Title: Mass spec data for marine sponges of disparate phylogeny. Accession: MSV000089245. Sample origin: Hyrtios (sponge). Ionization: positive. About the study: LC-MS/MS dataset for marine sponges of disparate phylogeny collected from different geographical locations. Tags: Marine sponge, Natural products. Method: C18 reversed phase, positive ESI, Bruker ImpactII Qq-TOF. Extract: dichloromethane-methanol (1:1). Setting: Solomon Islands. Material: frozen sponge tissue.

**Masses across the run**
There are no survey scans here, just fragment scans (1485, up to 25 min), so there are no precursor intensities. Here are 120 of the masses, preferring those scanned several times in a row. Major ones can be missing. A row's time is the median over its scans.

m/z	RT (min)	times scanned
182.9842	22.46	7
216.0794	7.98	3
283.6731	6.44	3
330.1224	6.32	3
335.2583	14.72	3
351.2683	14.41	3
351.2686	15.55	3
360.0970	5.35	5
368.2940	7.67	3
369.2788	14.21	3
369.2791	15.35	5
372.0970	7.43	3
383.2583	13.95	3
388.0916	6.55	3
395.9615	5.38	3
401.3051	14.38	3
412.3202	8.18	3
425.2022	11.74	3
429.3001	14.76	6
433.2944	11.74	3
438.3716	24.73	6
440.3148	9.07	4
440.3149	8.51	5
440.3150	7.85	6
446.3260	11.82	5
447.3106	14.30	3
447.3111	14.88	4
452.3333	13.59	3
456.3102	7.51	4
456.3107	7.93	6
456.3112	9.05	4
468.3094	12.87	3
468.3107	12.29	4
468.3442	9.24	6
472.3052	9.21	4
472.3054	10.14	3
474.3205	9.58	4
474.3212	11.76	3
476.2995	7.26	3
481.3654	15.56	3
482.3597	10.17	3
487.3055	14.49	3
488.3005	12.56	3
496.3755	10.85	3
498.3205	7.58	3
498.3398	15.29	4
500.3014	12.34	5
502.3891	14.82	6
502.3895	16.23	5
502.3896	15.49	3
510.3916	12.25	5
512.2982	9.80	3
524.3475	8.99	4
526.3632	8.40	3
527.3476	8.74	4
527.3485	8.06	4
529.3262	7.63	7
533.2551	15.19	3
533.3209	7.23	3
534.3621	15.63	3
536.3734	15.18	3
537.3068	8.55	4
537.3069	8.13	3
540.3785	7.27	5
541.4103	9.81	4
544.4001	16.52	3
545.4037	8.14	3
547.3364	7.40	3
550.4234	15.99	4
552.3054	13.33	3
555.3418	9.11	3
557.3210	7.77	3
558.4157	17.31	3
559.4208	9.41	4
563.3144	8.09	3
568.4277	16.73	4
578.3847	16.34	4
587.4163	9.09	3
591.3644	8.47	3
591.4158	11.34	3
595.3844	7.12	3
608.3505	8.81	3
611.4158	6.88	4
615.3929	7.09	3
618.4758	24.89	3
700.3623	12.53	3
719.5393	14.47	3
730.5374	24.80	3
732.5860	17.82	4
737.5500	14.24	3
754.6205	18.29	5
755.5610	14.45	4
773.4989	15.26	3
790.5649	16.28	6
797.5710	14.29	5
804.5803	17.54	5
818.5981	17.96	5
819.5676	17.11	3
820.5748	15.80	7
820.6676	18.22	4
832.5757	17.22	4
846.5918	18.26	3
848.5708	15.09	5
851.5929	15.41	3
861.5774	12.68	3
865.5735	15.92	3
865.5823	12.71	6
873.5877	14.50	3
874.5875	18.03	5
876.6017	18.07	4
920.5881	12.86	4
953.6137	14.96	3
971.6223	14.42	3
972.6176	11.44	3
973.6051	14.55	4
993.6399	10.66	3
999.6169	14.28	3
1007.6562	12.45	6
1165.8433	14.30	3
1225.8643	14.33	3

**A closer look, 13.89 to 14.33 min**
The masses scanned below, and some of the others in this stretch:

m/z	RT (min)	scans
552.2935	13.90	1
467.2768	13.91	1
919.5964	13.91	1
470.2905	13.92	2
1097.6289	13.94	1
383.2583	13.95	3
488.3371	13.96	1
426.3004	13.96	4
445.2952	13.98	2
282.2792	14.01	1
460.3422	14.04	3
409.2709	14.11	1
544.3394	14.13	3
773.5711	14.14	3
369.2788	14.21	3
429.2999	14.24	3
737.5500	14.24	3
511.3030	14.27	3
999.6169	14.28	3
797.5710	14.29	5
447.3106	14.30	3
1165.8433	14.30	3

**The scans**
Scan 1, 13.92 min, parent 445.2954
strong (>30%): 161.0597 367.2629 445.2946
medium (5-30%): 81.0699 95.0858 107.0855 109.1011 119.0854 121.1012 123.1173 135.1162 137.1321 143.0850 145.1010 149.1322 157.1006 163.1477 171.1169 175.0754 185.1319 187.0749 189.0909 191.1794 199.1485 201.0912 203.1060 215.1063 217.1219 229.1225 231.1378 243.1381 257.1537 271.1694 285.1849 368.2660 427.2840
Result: The ion is C27H41O5+. Estimated probability 1.00.
Peaks:
  81.0699: C6H9+
  95.0858: C7H11+
  107.0855: C8H11+
  109.1011: C8H13+
  119.0854: C9H11+
  121.1012: C9H13+
  123.1173: C9H15+
  135.1162: C10H15+
  137.1321: C10H17+
  143.0850: C11H11+
  145.1010: C11H13+
  149.1322: C11H17+
  157.1006: C12H13+
  161.0597: C10H9O2+
  163.1477: C12H19+
  171.1169: C13H15+
  175.0754: C11H11O2+
  185.1319: C14H17+
  187.0749: C12H11O2+
  189.0909: C12H13O2+
  199.1485: C15H19+
  201.0912: C13H13O2+
  203.1060: C13H15O2+
  215.1063: C14H15O2+
  217.1219: C14H17O2+
  229.1225: C15H17O2+
  231.1378: C15H19O2+
  243.1381: C16H19O2+
  257.1537: C17H21O2+ (loss of C10H20O3)
  271.1694: C18H23O2+ (loss of C9H18O3)
  285.1849: C19H25O2+ (loss of C8H16O3)
  367.2629: C25H35O2+ (loss of C2H6O3)
  427.2840: C27H39O4+ (loss of H2O)
  445.2946: C27H41O5+ (precursor)

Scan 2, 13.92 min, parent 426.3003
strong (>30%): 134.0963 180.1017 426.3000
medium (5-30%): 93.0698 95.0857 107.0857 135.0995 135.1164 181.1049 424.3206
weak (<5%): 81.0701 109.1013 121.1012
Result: Ion C27H40NO3+, likely [M+H]+ of C27H39NO3; structure open. Estimated probability 0.90.
Possible structures for C27H39NO3 [M+H]+ (probability):
  Spongidepsin, C#CCCCC1CC(C)CCC(C)CC(C)C(=O)N(C)C(Cc2ccccc2)C(=O)O1 (44%)
  other (56%)
Peaks:
  81.0701: C6H9+
  93.0698: C7H9+
  95.0857: C7H11+
  107.0857: C8H11+
  109.1013: C8H13+
  121.1012: C9H13+
  134.0963: C9H12N+
  135.1164: C10H15+
  180.1017: C10H14NO2+
  426.3000: C27H40NO3+ (precursor)

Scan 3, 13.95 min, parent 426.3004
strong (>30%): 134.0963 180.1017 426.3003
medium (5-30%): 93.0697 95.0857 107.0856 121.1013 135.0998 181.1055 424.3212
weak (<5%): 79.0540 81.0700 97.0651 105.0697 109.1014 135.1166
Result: Ion C27H40NO3+, likely [M+H]+ of C27H39NO3; structure open. Estimated probability 0.89.
Possible structures for C27H39NO3 [M+H]+ (probability):
  Spongidepsin, C#CCCCC1CC(C)CCC(C)CC(C)C(=O)N(C)C(Cc2ccccc2)C(=O)O1 (44%)
  other (56%)
Peaks:
  79.0540: C6H7+
  81.0700: C6H9+
  93.0697: C7H9+
  95.0857: C7H11+
  97.0651: C6H9O+
  105.0697: C8H9+
  107.0856: C8H11+
  109.1014: C8H13+
  121.1013: C9H13+
  134.0963: C9H12N+
  135.1166: C10H15+
  180.1017: C10H14NO2+
  426.3003: C27H40NO3+ (precursor)

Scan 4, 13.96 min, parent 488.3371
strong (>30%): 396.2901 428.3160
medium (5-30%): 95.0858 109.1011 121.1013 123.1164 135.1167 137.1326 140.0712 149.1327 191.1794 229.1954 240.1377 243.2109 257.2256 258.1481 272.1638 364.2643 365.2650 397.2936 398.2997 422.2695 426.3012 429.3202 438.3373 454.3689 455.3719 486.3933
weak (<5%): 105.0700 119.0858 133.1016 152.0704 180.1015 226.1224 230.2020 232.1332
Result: Best ion formula, uncertain: C29H46NO5+. Estimated probability 0.88.
Possible structures for C29H45NO5 [M+H]+ (probability):
  COC1CC2C3(C)CCC4C(C)(C)CCCC4(C)C3CC(OC(C)=O)C2(C)C2=C1C(OC)NC2=O (15%)
  other (85%)
Peaks:
  95.0858: C7H11+
  105.0700: C8H9+
  109.1011: C8H13+
  119.0858: C9H11+
  121.1013: C9H13+
  123.1164: C9H15+
  133.1016: C10H13+
  135.1167: C10H15+
  137.1326: C10H17+
  140.0712: C7H10NO2+
  149.1327: C11H17+
  152.0704: C8H10NO2+
  180.1015: C10H14NO2+
  226.1224: C15H16NO+
  229.1954: C17H25+
  232.1332: C14H18NO2+
  240.1377: C16H18NO+
  243.2109: C18H27+
  257.2256: C19H29+
  258.1481: C16H20NO2+
  272.1638: C17H22NO2+
  396.2901: C26H38NO2+ (loss of C3H8O3)
  422.2695: C27H36NO3+
  426.3012: C27H40NO3+ (loss of C2H6O2)
  428.3160: C27H42NO3+ (loss of C2H4O2)

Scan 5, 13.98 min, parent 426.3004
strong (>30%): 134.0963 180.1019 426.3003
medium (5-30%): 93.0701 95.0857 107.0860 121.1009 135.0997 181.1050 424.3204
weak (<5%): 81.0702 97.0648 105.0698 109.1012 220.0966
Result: Ion C27H40NO3+, likely [M+H]+ of C27H39NO3; structure open. Estimated probability 0.89.
Possible structures for C27H39NO3 [M+H]+ (probability):
  Spongidepsin, C#CCCCC1CC(C)CCC(C)CC(C)C(=O)N(C)C(Cc2ccccc2)C(=O)O1 (44%)
  other (56%)
Peaks:
  81.0702: C6H9+
  93.0701: C7H9+
  95.0857: C7H11+
  97.0648: C6H9O+
  105.0698: C8H9+
  107.0860: C8H11+
  109.1012: C8H13+
  121.1009: C9H13+
  134.0963: C9H12N+
  180.1019: C10H14NO2+
  220.0966: C12H14NO3+
  426.3003: C27H40NO3+ (precursor)

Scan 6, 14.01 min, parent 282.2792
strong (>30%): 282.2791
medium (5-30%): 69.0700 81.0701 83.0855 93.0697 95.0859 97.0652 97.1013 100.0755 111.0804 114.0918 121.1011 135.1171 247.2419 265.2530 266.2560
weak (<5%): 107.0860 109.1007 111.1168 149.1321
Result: Tentative: FA 18:1 amide (C18H35NO, [M+H]+). Class: fatty acid amide.
Peaks:
  69.0700: C5H9+
  81.0701: C6H9+
  83.0855: C6H11+ (loss of C12H25NO)
  93.0697: C7H9+
  95.0859: C7H11+ (loss of C11H25NO)
  97.0652: C6H9O+ (loss of C12H27N)
  97.1013: C7H13+ (loss of C11H23NO)
  100.0755: C5H10NO+ (loss of C13H26)
  107.0860: C8H11+
  109.1007: C8H13+ (loss of C10H23NO)
  111.0804: C7H11O+ (loss of C11H25N)
  111.1168: C8H15+ (loss of C10H21NO)
  114.0918: C6H12NO+ (loss of C12H24)
  121.1011: C9H13+
  135.1171: C10H15+
  149.1321: C11H17+
  247.2419: C18H31+ (loss of H2O + NH3)
  265.2530: C18H33O+ (loss of NH3)
  282.2791: C18H36NO+ (precursor)

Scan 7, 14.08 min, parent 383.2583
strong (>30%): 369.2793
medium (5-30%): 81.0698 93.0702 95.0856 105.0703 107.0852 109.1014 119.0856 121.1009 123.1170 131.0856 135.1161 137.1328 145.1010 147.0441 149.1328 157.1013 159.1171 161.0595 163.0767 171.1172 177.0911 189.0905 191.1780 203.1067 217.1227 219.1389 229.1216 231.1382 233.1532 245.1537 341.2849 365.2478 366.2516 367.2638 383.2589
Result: Best ion formula, uncertain: C25H35O3+. Estimated probability 0.83.
Peaks:
  81.0698: C6H9+
  93.0702: C7H9+
  95.0856: C7H11+
  105.0703: C8H9+
  107.0852: C8H11+
  109.1014: C8H13+
  119.0856: C9H11+
  121.1009: C9H13+
  123.1170: C9H15+
  131.0856: C10H11+
  135.1161: C10H15+
  137.1328: C10H17+
  145.1010: C11H13+
  147.0441: C9H7O2+
  149.1328: C11H17+
  157.1013: C12H13+
  159.1171: C12H15+
  161.0595: C10H9O2+
  171.1172: C13H15+
  177.0911: C11H13O2+
  189.0905: C12H13O2+ (loss of C13H22O)
  203.1067: C13H15O2+ (loss of C12H20O)
  217.1227: C14H17O2+ (loss of C11H18O)
  219.1389: C14H19O2+ (loss of C11H16O)
  229.1216: C15H17O2+ (loss of C10H18O)
  231.1382: C15H19O2+ (loss of C10H16O)
  233.1532: C15H21O2+ (loss of C10H14O)
  245.1537: C16H21O2+ (loss of C9H14O)
  365.2478: C25H33O2+ (loss of H2O)
  383.2589: C25H35O3+ (precursor)

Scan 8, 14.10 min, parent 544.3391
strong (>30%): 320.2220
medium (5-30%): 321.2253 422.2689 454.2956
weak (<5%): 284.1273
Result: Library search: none. Ranked ion formulas (unconfirmed): C28H51NO7P+, score 0.59. The first would be C28H50NO7P as [M+H]+.

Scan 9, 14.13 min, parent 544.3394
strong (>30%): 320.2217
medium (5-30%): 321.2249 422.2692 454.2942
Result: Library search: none. Ranked ion formulas (unconfirmed): C28H51NO7P+, score 0.51. The first would be C28H50NO7P as [M+H]+.

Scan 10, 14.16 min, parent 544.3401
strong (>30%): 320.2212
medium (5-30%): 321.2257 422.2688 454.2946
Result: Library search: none. Ranked ion formulas (unconfirmed): C28H51NO7P+, score 0.52. The first would be C28H50NO7P as [M+H]+.

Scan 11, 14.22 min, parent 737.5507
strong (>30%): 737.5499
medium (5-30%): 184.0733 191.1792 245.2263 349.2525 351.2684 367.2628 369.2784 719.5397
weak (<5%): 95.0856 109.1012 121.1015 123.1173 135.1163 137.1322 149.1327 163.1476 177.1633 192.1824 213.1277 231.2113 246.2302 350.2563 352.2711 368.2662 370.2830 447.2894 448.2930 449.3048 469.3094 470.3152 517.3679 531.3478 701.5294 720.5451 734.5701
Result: Best ion formula, uncertain: C50H73O4+. Estimated probability 0.77.
Peaks:
  95.0856: C7H11+
  109.1012: C8H13+
  121.1015: C9H13+
  123.1173: C9H15+
  135.1163: C10H15+
  137.1322: C10H17+
  149.1327: C11H17+
  163.1476: C12H19+
  177.1633: C13H21+
  213.1277: C15H17O+
  231.2113: C17H27+
  245.2263: C18H29+
  349.2525: C25H33O+
  351.2684: C25H35O+
  367.2628: C25H35O2+
  369.2784: C25H37O2+
  447.2894: C30H39O3+
  449.3048: C30H41O3+
  469.3094: C33H41O2+
  517.3679: C35H49O3+
  531.3478: C35H47O4+
  701.5294: C50H69O2+ (loss of 2 H2O)
  719.5397: C50H71O3+ (loss of H2O)
  737.5499: C50H73O4+ (precursor)

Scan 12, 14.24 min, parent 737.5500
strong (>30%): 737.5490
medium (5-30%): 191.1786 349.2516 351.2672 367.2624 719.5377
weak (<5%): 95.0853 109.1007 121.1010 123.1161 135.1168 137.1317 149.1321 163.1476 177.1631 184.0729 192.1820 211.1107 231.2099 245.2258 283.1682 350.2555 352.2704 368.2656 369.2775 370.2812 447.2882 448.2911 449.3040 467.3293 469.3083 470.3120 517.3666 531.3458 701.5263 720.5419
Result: Best ion formula, uncertain: C50H73O4+. Estimated probability 0.77.
Peaks:
  95.0853: C7H11+
  109.1007: C8H13+
  121.1010: C9H13+
  123.1161: C9H15+
  135.1168: C10H15+
  137.1317: C10H17+
  149.1321: C11H17+
  163.1476: C12H19+
  177.1631: C13H21+
  211.1107: C15H15O+
  231.2099: C17H27+
  245.2258: C18H29+
  283.1682: C19H23O2+
  349.2516: C25H33O+
  351.2672: C25H35O+
  367.2624: C25H35O2+
  369.2775: C25H37O2+
  447.2882: C30H39O3+
  449.3040: C30H41O3+
  467.3293: C34H43O+
  469.3083: C33H41O2+
  517.3666: C35H49O3+
  531.3458: C35H47O4+
  701.5263: C50H69O2+ (loss of 2 H2O)
  719.5377: C50H71O3+ (loss of H2O)
  737.5490: C50H73O4+ (precursor)

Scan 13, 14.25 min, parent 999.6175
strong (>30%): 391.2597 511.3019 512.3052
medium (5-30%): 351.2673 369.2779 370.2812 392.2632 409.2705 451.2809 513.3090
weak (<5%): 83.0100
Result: The ion is C58H88NaO12+. Estimated probability 0.98. Likely class: Prenol lipids.
Peaks:
  83.0100: C2H4NaO2+

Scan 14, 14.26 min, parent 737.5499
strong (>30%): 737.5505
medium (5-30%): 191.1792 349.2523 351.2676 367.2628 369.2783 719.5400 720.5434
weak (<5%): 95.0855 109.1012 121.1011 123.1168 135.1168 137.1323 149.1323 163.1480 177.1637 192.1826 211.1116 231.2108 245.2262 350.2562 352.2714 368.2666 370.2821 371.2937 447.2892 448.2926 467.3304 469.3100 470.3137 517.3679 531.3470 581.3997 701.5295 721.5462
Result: Best ion formula, uncertain: C50H73O4+. Estimated probability 0.77.
Peaks:
  95.0855: C7H11+
  109.1012: C8H13+
  121.1011: C9H13+
  123.1168: C9H15+
  135.1168: C10H15+
  137.1323: C10H17+
  149.1323: C11H17+
  163.1480: C12H19+
  177.1637: C13H21+
  211.1116: C15H15O+
  231.2108: C17H27+
  245.2262: C18H29+
  349.2523: C25H33O+
  351.2676: C25H35O+
  367.2628: C25H35O2+
  369.2783: C25H37O2+
  371.2937: C25H39O2+
  447.2892: C30H39O3+
  467.3304: C34H43O+
  469.3100: C33H41O2+
  517.3679: C35H49O3+
  531.3470: C35H47O4+
  581.3997: C40H53O3+ (loss of C10H20O)
  701.5295: C50H69O2+ (loss of 2 H2O)
  719.5400: C50H71O3+ (loss of H2O)
  737.5505: C50H73O4+ (precursor)

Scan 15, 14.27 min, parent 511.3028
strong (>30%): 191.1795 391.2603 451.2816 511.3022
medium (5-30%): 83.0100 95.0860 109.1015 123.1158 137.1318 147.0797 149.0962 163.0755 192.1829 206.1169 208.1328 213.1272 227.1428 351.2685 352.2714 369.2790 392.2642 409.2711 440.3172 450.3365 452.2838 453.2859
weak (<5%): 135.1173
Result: C29H44O6, [M+Na]+: COC(=O)C1OC=C2C(OC(C)=O)CC3C4(C)CCC5C(C)(C)CCCC5(C)C4CC(O)C3(C)C21 or an isomer (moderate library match).
Peaks:
  83.0100: C2H4NaO2+
  95.0860: C7H11+
  109.1015: C8H13+
  123.1158: C9H15+
  137.1318: C10H17+
  147.0797: C10H11O+
  149.0962: C10H13O+
  163.0755: C10H11O2+
  213.1272: C15H17O+
  227.1428: C16H19O+
  351.2685: C25H35O+ (loss of C4H9NaO5)
  369.2790: C25H37O2+ (loss of C4H7NaO4)
  451.2816: C27H40NaO4+ (loss of C2H4O2)
  511.3022: C29H44NaO6+ (precursor)

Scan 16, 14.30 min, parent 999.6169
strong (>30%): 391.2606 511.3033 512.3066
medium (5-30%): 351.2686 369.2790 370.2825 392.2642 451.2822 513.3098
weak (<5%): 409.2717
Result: Comes out with scan 15, and the two masses fit one molecule, C29H44O6, as [M+Na]+ there and [2M+Na]+ here. That would make the ion C58H88NaO12+.
Peaks:
  351.2686: C25H35O+
  369.2790: C25H37O2+

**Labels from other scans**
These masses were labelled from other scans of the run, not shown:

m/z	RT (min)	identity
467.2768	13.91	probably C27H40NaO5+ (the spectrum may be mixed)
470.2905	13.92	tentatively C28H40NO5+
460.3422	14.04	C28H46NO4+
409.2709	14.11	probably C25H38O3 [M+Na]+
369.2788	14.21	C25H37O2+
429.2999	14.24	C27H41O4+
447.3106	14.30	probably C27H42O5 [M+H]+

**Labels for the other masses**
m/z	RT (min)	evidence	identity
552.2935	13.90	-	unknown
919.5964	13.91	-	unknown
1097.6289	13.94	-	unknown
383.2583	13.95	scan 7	tentatively C25H35O3+
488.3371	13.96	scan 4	tentatively C29H46NO5+
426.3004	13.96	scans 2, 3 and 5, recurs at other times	probably C27H39NO3 [M+H]+ (perhaps background, or a peak's tail)
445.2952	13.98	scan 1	C27H41O5+
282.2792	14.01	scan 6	tentatively FA 18:1 amide or an isomer, C18H35NO [M+H]+, usually a lab contaminant
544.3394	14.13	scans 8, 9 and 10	unknown
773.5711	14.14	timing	probably [2M+H]+ of the molecule that gives 409.2709 (C25H38O3)
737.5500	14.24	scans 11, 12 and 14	tentatively C50H73O4+
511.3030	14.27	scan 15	tentatively COC(=O)C1OC=C2C(OC(C)=O)CC3C4(C)CCC5C(C)(C)CCCC5(C)C4CC(O)C3(C)C21 or an isomer, C29H44O6 [M+Na]+
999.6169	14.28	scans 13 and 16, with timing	probably [2M+Na]+ of the molecule that gives 511.3030 (C29H44O6)
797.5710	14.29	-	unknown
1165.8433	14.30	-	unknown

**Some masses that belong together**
- At 14.11 min, 2 masses probably come from one molecule, C25H38O3: 409.2709 [M+Na]+ and 773.5711 [2M+H]+.
- At 14.27 min, 2 masses probably come from one molecule, tentatively COC(=O)C1OC=C2C(OC(C)=O)CC3C4(C)CCC5C(C)(C)CCCC5(C)C4CC(O)C3(C)C21 or an isomer (C29H44O6): 511.3030 [M+Na]+ and 999.6169 [2M+Na]+.